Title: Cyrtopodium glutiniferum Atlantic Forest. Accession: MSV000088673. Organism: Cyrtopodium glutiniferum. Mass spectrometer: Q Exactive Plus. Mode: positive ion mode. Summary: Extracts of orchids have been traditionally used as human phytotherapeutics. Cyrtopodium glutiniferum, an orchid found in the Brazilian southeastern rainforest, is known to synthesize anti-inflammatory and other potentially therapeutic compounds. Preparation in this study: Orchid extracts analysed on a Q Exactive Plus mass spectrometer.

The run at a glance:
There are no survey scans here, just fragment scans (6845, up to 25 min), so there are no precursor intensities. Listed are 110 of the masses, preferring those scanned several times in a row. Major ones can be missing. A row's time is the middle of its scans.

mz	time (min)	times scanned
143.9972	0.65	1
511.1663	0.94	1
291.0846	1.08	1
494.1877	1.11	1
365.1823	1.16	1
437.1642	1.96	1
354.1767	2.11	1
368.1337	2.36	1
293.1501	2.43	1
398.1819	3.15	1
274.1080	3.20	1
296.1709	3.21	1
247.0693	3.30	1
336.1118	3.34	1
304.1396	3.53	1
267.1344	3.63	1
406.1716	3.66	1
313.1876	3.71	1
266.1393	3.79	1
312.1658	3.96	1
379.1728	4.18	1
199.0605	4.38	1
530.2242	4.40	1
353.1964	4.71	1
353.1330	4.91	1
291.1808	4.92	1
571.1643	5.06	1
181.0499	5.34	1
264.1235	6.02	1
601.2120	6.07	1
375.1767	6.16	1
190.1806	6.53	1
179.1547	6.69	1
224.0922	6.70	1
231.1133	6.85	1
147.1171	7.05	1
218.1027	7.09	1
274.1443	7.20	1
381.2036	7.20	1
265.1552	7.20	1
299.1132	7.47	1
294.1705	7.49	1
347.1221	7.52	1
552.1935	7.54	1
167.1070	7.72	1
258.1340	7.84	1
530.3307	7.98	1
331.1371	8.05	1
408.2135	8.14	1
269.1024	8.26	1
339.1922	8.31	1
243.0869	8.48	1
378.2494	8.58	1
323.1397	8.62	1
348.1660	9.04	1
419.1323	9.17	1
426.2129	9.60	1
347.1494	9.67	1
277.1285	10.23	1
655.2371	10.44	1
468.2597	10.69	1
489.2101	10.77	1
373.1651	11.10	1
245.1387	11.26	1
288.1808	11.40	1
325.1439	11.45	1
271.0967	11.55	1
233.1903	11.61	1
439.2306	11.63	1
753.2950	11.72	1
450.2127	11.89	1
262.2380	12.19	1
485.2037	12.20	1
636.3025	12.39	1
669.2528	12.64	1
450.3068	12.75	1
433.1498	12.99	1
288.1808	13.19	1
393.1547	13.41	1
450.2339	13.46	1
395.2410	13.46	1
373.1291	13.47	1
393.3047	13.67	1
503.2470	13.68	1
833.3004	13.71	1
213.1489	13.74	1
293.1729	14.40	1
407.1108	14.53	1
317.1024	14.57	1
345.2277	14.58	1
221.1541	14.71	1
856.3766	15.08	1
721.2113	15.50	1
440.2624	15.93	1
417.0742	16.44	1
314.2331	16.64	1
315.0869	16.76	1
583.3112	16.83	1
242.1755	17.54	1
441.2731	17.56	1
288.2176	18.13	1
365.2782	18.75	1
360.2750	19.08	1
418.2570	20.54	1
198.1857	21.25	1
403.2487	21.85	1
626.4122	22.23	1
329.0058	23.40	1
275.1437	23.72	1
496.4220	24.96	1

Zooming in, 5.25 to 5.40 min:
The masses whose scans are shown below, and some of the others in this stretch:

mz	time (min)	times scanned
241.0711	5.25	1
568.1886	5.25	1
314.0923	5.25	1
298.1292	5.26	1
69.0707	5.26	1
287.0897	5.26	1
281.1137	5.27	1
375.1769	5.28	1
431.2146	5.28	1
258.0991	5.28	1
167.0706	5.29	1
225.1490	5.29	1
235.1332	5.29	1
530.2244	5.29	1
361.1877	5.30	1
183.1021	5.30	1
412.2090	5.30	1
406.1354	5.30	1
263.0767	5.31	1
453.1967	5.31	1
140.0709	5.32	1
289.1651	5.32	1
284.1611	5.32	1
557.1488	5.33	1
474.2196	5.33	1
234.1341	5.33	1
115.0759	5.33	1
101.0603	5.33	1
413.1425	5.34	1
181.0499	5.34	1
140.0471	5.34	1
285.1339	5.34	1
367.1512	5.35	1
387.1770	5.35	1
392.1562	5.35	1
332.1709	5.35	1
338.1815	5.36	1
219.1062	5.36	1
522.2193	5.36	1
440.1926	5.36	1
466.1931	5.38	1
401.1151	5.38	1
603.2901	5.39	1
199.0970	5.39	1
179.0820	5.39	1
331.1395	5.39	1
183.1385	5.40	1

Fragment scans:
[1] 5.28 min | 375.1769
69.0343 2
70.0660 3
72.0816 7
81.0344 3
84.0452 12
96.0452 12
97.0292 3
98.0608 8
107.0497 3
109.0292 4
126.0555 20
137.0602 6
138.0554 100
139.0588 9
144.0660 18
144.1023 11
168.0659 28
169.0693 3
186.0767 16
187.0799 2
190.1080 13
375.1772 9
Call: Ion formula probably C16H27N2O8+. Confidence 0.83.
Peak assignments:
72.0816: C4H10N+
84.0452: C4H6NO+
96.0452: C5H6NO+
98.0608: C5H8NO+
109.0292: C6H5O2+
126.0555: C6H8NO2+
137.0602: C8H9O2+
138.0554: C7H8NO2+
144.0660: C6H10NO3+
144.1023: C7H14NO2+
168.0659: C8H10NO3+
186.0767: C8H12NO4+
190.1080: C8H16NO4+
375.1772: C16H27N2O8+ (precursor)

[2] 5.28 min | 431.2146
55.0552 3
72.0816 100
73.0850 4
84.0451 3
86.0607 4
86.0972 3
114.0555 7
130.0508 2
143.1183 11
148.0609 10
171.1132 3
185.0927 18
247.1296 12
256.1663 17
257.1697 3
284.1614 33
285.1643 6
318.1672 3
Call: Likely formula C18H30N4O8 ([M+H]+, ion C18H31N4O8+). Confidence 1.00.
Chance of each structure for C18H30N4O8 [M+H]+:
CC(=O)NC(C)C(=O)NC(C)C(=O)NC(C(=O)NC(CCC(=O)O)C(=O)O)C(C)C (in silico) (0.19)
none of these (0.81)
Peak assignments:
72.0816: C4H10N+
86.0607: C4H8NO+
114.0555: C5H8NO2+
143.1183: C7H15N2O+
148.0609: C5H10NO4+
185.0927: C8H13N2O3+
247.1296: C10H19N2O5+
256.1663: C12H22N3O3+
284.1614: C13H22N3O4+

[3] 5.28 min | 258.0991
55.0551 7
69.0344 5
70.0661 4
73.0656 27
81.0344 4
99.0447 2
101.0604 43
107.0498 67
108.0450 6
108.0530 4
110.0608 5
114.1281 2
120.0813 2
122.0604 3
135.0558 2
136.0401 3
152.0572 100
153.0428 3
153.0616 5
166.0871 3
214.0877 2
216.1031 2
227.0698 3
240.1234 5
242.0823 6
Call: Likely formula C12H11N5O2 ([M+H]+, ion C12H12N5O2+). Confidence 0.71.
Peak assignments:
55.0551: C4H7+
69.0344: C4H5O+
107.0498: C7H7O+
108.0450: C6H6NO+
110.0608: C6H8NO+
152.0572: C5H6N5O+

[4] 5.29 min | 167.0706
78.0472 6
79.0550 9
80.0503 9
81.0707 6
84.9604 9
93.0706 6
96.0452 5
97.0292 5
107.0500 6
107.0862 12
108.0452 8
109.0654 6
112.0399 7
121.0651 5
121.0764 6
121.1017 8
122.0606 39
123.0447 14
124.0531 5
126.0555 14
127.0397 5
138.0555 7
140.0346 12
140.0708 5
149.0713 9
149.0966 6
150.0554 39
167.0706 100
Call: The ion is C9H11O3+. Possibly formed in the source.

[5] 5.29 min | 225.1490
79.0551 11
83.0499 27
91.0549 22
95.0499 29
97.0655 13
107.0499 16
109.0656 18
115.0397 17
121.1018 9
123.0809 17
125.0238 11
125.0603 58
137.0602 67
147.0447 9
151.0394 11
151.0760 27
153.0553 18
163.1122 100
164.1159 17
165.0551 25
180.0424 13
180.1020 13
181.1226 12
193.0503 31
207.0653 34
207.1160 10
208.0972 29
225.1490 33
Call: Likely formula C13H20O3 ([M+H]+, ion C13H21O3+). Confidence 0.95.
Peak assignments:
79.0551: C6H7+
83.0499: C5H7O+
91.0549: C7H7+
95.0499: C6H7O+
97.0655: C6H9O+
107.0499: C7H7O+
109.0656: C7H9O+
115.0397: C5H7O3+
121.1018: C9H13+
123.0809: C8H11O+
125.0238: C6H5O3+
125.0603: C7H9O2+
137.0602: C8H9O2+ (loss of C5H12O)
151.0760: C9H11O2+ (loss of C4H10O)
153.0553: C8H9O3+ (loss of C5H12)
163.1122: C11H15O+ (loss of C2H6O2)
181.1226: C11H17O2+ (loss of C2H4O)
225.1490: C13H21O3+ (precursor)

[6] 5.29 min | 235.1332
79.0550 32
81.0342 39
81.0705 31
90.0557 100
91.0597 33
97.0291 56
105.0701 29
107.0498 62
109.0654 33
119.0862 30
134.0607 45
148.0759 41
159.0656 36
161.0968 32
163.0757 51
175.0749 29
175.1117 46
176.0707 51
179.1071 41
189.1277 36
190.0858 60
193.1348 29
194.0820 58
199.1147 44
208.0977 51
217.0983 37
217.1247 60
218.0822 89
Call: Precursor loses CH2O2 to 189.1277, C2H4O2 to 175.1117. By mass alone: 119.0862 C9H11+, 109.0654 C7H9O+, 107.0498 C7H7O+, 105.0701 C8H9+, 97.0291 C5H5O2+, 81.0705 C6H9+, 81.0342 C5H5O+, 79.0550 C6H7+.

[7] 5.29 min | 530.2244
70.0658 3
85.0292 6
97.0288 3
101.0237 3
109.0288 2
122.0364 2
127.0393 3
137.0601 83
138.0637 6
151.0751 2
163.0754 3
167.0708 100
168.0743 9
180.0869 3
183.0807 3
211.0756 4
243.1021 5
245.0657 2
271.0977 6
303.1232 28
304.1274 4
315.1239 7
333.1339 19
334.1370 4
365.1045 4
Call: Likely formula C24H32O12 ([M+NH4]+, ion C24H36NO12+). Confidence 0.96.
Peak assignments:
85.0292: C4H5O2+
137.0601: C8H9O2+
167.0708: C9H11O3+
243.1021: C15H15O3+
271.0977: C16H15O4+

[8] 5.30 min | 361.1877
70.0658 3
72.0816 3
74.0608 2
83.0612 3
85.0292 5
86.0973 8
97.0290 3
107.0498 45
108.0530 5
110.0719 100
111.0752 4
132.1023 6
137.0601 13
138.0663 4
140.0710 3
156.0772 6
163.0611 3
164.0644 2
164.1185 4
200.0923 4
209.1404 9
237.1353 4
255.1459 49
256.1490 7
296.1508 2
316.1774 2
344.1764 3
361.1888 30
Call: Likely formula C18H24N4O4 ([M+H]+, ion C18H25N4O4+). Confidence 0.96. Class: Carboxylic acids and derivatives.
Peak assignments:
85.0292: C4H5O2+
86.0973: C5H12N+
107.0498: C7H7O+
110.0719: C5H8N3+
132.1023: C6H14NO2+
137.0601: C8H9O2+
156.0772: C6H10N3O2+
200.0923: C9H14NO4+
209.1404: C10H17N4O+
237.1353: C11H17N4O2+
255.1459: C11H19N4O3+
361.1888: C18H25N4O4+ (precursor)

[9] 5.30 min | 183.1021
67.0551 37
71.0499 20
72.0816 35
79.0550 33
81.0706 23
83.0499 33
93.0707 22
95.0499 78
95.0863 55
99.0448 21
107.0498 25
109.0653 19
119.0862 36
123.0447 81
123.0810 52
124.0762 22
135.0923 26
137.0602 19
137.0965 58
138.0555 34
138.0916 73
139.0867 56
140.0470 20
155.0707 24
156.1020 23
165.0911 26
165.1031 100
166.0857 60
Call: Likely formula C10H14O3 ([M+H]+, ion C10H15O3+). Confidence 0.85.
Peak assignments:
67.0551: C5H7+
71.0499: C4H7O+
79.0550: C6H7+
81.0706: C6H9+
83.0499: C5H7O+
93.0707: C7H9+ (loss of C3H6O3)
95.0499: C6H7O+ (loss of C4H8O2)
95.0863: C7H11+ (loss of C3H4O3)
99.0448: C5H7O2+ (loss of C5H8O)
107.0498: C7H7O+ (loss of C3H8O2)
109.0653: C7H9O+ (loss of C3H6O2)
119.0862: C9H11+ (loss of CH2O2 + H2O)
123.0447: C7H7O2+ (loss of C3H8O)
123.0810: C8H11O+ (loss of C2H4O2)
137.0602: C8H9O2+ (loss of C2H6O)
137.0965: C9H13O+ (loss of CH2O2)
140.0470: C7H8O3+•
155.0707: C8H11O3+ (loss of C2H4)
165.0911: C10H13O2+ (loss of H2O)

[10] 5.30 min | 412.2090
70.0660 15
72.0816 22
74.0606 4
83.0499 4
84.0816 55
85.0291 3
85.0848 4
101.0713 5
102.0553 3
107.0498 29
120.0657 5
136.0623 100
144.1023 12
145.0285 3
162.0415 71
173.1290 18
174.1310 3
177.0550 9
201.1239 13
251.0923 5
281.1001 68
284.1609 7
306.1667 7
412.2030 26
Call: By mass alone: 173.1290 C8H17N2O2+, 162.0415 C6H4N5O+, 144.1023 C7H14NO2+, 136.0623 C5H6N5+, 107.0498 C7H7O+, 101.0713 C4H9N2O+, 84.0816 C5H10N+, 72.0816 C4H10N+, 70.0660 C4H8N+. Often a marker: 136.0623 (protonated adenine), 84.0816 (lysine or pipecolate immonium), 70.0660 (proline immonium); isomers are possible.

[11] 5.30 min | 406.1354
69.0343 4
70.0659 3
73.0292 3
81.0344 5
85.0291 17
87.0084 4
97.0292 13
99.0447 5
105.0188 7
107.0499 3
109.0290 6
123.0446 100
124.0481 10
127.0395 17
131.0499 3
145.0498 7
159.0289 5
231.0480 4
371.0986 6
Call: Likely formula C16H20O11 ([M+NH4]+, ion C16H24NO11+). Confidence 0.99. Class: Organooxygen compounds.
Peak assignments:
69.0343: C4H5O+
81.0344: C5H5O+
85.0291: C4H5O2+
97.0292: C5H5O2+
99.0447: C5H7O2+
105.0188: C3H5O4+
109.0290: C6H5O2+
123.0446: C7H7O2+
127.0395: C6H7O3+
145.0498: C6H9O4+
159.0289: C6H7O5+
371.0986: C16H19O10+ (loss of H2O + NH3)

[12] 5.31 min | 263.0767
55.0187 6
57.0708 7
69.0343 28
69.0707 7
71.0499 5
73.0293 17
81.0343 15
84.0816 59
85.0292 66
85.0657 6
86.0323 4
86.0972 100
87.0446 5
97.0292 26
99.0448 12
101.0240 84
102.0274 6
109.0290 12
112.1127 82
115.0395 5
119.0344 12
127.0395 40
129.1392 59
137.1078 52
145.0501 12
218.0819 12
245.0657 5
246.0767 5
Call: Precursor loses C6H10O5 to 101.0240. By mass alone: 145.0501 C6H9O4+, 127.0395 C6H7O3+, 119.0344 C4H7O4+, 115.0395 C5H7O3+, 109.0290 C6H5O2+, 101.0240 C4H5O3+, 99.0448 C5H7O2+, 97.0292 C5H5O2+, 85.0657 C5H9O+, 85.0292 C4H5O2+, 84.0816 C5H10N+, 81.0343 C5H5O+, 73.0293 C3H5O2+, 71.0499 C4H7O+, 69.0707 C5H9+, 69.0343 C4H5O+, 55.0187 C3H3O+. Often a marker: 84.0816 (lysine or pipecolate immonium); isomers are possible.

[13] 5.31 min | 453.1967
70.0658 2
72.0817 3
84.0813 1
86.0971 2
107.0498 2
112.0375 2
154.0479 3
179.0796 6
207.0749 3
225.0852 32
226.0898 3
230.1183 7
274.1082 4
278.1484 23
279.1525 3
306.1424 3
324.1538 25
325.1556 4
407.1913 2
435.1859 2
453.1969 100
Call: Appears at about the same time as scan 2, and the two masses fit one molecule, C18H30N4O8, as [M+H]+ there and [M+Na]+ here. The ion is then C18H30N4NaO8+.
Peak assignments:
70.0658: C4H8N+
72.0817: C4H10N+
86.0971: C5H12N+
107.0498: C7H7O+
112.0375: C3H7NNaO2+
154.0479: C5H9NNaO3+
179.0796: C7H12N2NaO2+
207.0749: C8H12N2NaO3+
225.0852: C8H14N2NaO4+
230.1183: C14H16NO2+
274.1082: C15H16NO4+
278.1484: C12H21N3NaO3+
324.1538: C13H23N3NaO5+
407.1913: C17H28N4NaO6+ (loss of CH2O2)
453.1969: C18H30N4NaO8+ (precursor)

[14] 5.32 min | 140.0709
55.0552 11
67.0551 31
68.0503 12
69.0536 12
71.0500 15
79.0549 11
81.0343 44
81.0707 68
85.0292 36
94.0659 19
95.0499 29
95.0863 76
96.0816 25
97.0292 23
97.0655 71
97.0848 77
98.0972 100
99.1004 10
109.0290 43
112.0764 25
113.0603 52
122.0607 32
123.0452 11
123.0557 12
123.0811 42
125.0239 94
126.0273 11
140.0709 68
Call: The ion is C7H10NO2+. Confidence 0.99.
Peak assignments:
55.0552: C4H7+ (loss of C3H3NO2)
67.0551: C5H7+ (loss of C2H3NO2)
68.0503: C4H6N+ (loss of C3H4O2)
71.0500: C4H7O+ (loss of C3H3NO)
79.0549: C6H7+ (loss of CH3NO2)
81.0343: C5H5O+ (loss of C2H5NO)
81.0707: C6H9+ (loss of CHNO2)
85.0292: C4H5O2+ (loss of C3H5N)
94.0659: C6H8N+ (loss of CH2O2)
95.0499: C6H7O+ (loss of CH3NO)
96.0816: C6H10N+ (loss of CO2)
97.0292: C5H5O2+ (loss of C2H5N)
97.0655: C6H9O+ (loss of HNCO)
109.0290: C6H5O2+ (loss of CH5N)
112.0764: C6H10NO+ (loss of CO)
113.0603: C6H9O2+ (loss of HCN)
122.0607: C7H8NO+ (loss of H2O)
123.0452: C7H7O2+ (loss of NH3)
140.0709: C7H10NO2+ (precursor)

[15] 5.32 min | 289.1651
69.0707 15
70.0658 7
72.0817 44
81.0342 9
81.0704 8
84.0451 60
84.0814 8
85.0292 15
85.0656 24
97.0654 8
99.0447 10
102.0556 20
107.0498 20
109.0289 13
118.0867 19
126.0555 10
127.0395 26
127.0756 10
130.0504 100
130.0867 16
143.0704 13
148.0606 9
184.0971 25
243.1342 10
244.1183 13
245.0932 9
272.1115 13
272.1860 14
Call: By mass alone: 130.0867 C6H12NO2+, 127.0756 C7H11O2+, 127.0395 C6H7O3+, 126.0555 C6H8NO2+, 118.0867 C5H12NO2+, 102.0556 C4H8NO2+, 99.0447 C5H7O2+, 97.0654 C6H9O+, 85.0656 C5H9O+, 85.0292 C4H5O2+, 84.0814 C5H10N+, 84.0451 C4H6NO+, 81.0704 C6H9+, 81.0342 C5H5O+, 70.0658 C4H8N+, 69.0707 C5H9+. Often a marker: 84.0451 (glutamate or glutamine fragment); isomers are possible.

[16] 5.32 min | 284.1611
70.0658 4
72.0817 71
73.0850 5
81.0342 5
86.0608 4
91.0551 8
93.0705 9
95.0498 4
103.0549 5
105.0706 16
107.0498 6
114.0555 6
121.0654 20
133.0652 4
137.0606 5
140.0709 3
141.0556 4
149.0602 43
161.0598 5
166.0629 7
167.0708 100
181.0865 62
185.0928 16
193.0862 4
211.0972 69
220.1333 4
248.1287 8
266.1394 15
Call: Tentative formulas, best first: C13H22N3O4+ 0.70. Top candidate: [M+H]+ of C13H21N3O4. If C13H22N3O4+: fragments: 211.0972 C11H15O4+, 185.0928 C8H13N2O3+, 181.0865 C10H13O3+, 167.0708 C9H11O3+, 166.0629 C7H8N3O2+, 161.0598 C10H9O2+, 149.0602 C9H9O2+, 141.0556 C7H9O3+, 137.0606 C8H9O2+, 133.0652 C9H9O+, 121.0654 C8H9O+, 114.0555 C5H8NO2+, 107.0498 C7H7O+, 105.0706 C8H9+, 103.0549 C8H7+, 95.0498 C6H7O+, 93.0705 C7H9+, 91.0551 C7H7+, 81.0342 C5H5O+, 72.0817 C4H10N+.

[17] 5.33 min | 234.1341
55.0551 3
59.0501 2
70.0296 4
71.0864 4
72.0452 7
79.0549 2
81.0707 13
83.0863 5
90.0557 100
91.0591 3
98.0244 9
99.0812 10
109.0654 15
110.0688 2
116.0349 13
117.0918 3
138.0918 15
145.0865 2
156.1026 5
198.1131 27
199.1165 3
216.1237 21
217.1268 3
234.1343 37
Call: Level 3: related to the [M+H]+ ion of pantothenic acid, CC(C)(CO)C(O)C(=O)NCCC(=O)O, with +CH2 (+14.0157 Da). Ion C10H20NO5+, neutral C10H19NO5. Reads as one more CH2 (methylated form or homolog). The scaffold is a hypothesis.
Peak assignments:
55.0551: C4H7+
59.0501: C3H7O+
70.0296: C3H4NO+
71.0864: C5H11+
72.0452: C3H6NO+
79.0549: C6H7+
81.0707: C6H9+
83.0863: C6H11+
90.0557: C3H8NO2+
98.0244: C4H4NO2+
99.0812: C6H11O+
109.0654: C7H9O+
116.0349: C4H6NO3+
117.0918: C6H13O2+
138.0918: C8H12NO+
145.0865: C7H13O3+ (loss of C3H7NO2)
156.1026: C8H14NO2+ (loss of C2H6O3)
198.1131: C10H16NO3+ (loss of 2 H2O)
216.1237: C10H18NO4+ (loss of H2O)
234.1343: C10H20NO5+ (precursor)

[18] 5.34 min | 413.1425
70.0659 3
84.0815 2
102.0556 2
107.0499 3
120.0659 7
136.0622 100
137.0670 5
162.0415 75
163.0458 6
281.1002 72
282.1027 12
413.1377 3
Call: Putatively N6-Threonylcarbamoyladenosine (C15H20N6O8, [M+H]+): CC(O)C(NC(=O)Nc1ncnc2c1ncn2C1OC(CO)C(O)C1O)C(=O)O.
Peak assignments:
102.0556: C4H8NO2+
120.0659: C4H10NO3+ (piece *NC(C(=O)O)C(C)O)
136.0622: C5H6N5+ protonated adenine
281.1002: C10H13N6O4+ (piece *n1cnc2c(NC(=O)NC(C(=O)O)C(C)O)ncnc21)

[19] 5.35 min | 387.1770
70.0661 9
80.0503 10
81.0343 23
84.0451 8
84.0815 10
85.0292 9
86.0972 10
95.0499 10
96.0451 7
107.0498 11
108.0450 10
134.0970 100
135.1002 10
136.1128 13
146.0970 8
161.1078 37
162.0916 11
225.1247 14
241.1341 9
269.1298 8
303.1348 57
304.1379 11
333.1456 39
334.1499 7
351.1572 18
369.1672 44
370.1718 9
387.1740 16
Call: Ion formula probably C17H27N2O8+. Confidence 0.61.
Peak assignments:
70.0661: C4H8N+
80.0503: C5H6N+
81.0343: C5H5O+
84.0451: C4H6NO+
84.0815: C5H10N+
85.0292: C4H5O2+
86.0972: C5H12N+
95.0499: C6H7O+
96.0451: C5H6NO+
107.0498: C7H7O+
108.0450: C6H6NO+
134.0970: C9H12N+
136.1128: C9H14N+
146.0970: C10H12N+
161.1078: C10H13N2+
162.0916: C10H12NO+
225.1247: C11H17N2O3+
241.1341: C15H17N2O+
269.1298: C16H17N2O2+
303.1348: C16H19N2O4+
333.1456: C17H21N2O5+ (loss of 3 H2O)
351.1572: C17H23N2O6+ (loss of 2 H2O)
369.1672: C17H25N2O7+ (loss of H2O)
387.1740: C17H27N2O8+ (precursor)

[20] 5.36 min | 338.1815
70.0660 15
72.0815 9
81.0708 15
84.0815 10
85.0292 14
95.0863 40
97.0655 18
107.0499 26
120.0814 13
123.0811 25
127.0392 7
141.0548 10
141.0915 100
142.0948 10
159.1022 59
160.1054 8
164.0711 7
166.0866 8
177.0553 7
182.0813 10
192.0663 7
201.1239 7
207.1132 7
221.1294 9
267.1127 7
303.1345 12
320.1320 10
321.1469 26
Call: Likely formula C14H24O8 ([M+NH4]+, ion C14H28NO8+). Confidence 0.98.
Peak assignments:
81.0708: C6H9+
85.0292: C4H5O2+
95.0863: C7H11+
97.0655: C6H9O+
107.0499: C7H7O+
123.0811: C8H11O+
127.0392: C6H7O3+
141.0548: C7H9O3+
141.0915: C8H13O2+
159.1022: C8H15O3+
164.0711: C9H10NO2+
166.0866: C9H12NO2+
177.0553: C10H9O3+
182.0813: C9H12NO3+

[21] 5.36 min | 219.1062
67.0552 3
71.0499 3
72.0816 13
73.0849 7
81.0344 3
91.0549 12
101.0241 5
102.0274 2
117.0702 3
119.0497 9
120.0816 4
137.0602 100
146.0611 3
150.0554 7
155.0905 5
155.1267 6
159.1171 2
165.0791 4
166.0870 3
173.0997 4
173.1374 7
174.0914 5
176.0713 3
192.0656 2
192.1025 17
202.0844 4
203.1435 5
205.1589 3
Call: Unknown.

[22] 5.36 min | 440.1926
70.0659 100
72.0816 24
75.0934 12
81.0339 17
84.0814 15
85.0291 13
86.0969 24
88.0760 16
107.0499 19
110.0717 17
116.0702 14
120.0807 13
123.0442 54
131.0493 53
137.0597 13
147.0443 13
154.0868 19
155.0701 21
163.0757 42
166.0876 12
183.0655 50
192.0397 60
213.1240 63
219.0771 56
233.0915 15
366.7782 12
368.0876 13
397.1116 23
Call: The ion is C21H30NO9+. This scan alone may not settle the call. Confidence 0.97.
Peak assignments:
81.0339: C5H5O+
85.0291: C4H5O2+
107.0499: C7H7O+
123.0442: C7H7O2+
131.0493: C9H7O+
137.0597: C8H9O2+
147.0443: C9H7O2+
154.0868: C8H12NO2+
163.0757: C10H11O2+
166.0876: C9H12NO2+
183.0655: C9H11O4+

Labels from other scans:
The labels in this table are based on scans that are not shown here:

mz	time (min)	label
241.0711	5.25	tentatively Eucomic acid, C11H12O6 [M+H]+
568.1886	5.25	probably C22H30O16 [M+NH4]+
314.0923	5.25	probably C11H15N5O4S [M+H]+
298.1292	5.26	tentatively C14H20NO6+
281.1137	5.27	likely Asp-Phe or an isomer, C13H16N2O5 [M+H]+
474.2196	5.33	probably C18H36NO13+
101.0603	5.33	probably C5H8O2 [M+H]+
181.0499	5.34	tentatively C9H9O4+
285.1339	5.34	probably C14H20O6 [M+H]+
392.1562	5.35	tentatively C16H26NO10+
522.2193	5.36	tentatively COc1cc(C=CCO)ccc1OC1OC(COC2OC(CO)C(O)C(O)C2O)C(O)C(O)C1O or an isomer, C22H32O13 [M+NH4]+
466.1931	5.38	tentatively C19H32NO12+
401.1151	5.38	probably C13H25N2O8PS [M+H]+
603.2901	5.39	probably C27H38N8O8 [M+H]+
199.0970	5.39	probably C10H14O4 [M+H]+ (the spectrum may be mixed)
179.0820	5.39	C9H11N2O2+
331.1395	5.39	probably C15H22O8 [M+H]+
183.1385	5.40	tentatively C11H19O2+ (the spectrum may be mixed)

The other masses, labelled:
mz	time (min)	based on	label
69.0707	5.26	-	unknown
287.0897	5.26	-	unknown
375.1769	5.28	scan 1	tentatively C16H27N2O8+
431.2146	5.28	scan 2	probably C18H30N4O8 [M+H]+
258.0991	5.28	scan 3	probably C12H11N5O2 [M+H]+
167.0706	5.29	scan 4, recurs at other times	probably C9H11O3+ (perhaps background, or a peak's tail)
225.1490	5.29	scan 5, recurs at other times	probably C13H20O3 [M+H]+ (perhaps background, or a peak's tail)
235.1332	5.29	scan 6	unknown
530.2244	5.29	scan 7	probably C24H32O12 [M+NH4]+
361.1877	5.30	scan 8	probably C18H24N4O4 [M+H]+
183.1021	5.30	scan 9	probably C10H14O3 [M+H]+
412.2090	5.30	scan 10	unknown
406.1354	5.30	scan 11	probably C16H20O11 [M+NH4]+
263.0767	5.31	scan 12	unknown
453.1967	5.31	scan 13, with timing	probably [M+Na]+ of the molecule that gives 431.2146 (C18H30N4O8)
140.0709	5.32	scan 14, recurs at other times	C7H10NO2+ (perhaps background, or a peak's tail)
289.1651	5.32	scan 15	unknown
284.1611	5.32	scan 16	unknown
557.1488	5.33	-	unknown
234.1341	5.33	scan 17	probably C10H19NO5 [M+H]+
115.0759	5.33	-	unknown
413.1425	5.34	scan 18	putatively N6-Threonylcarbamoyladenosine, C15H20N6O8 [M+H]+
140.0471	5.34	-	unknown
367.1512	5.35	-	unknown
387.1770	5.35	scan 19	tentatively C17H27N2O8+
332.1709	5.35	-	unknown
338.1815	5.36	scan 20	probably C14H24O8 [M+NH4]+
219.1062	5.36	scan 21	unknown
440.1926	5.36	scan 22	probably C21H30NO9+

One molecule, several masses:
- At 5.28 min, 2 masses probably come from one molecule, C18H30N4O8: 431.2146 [M+H]+ and 453.1967 [M+Na]+.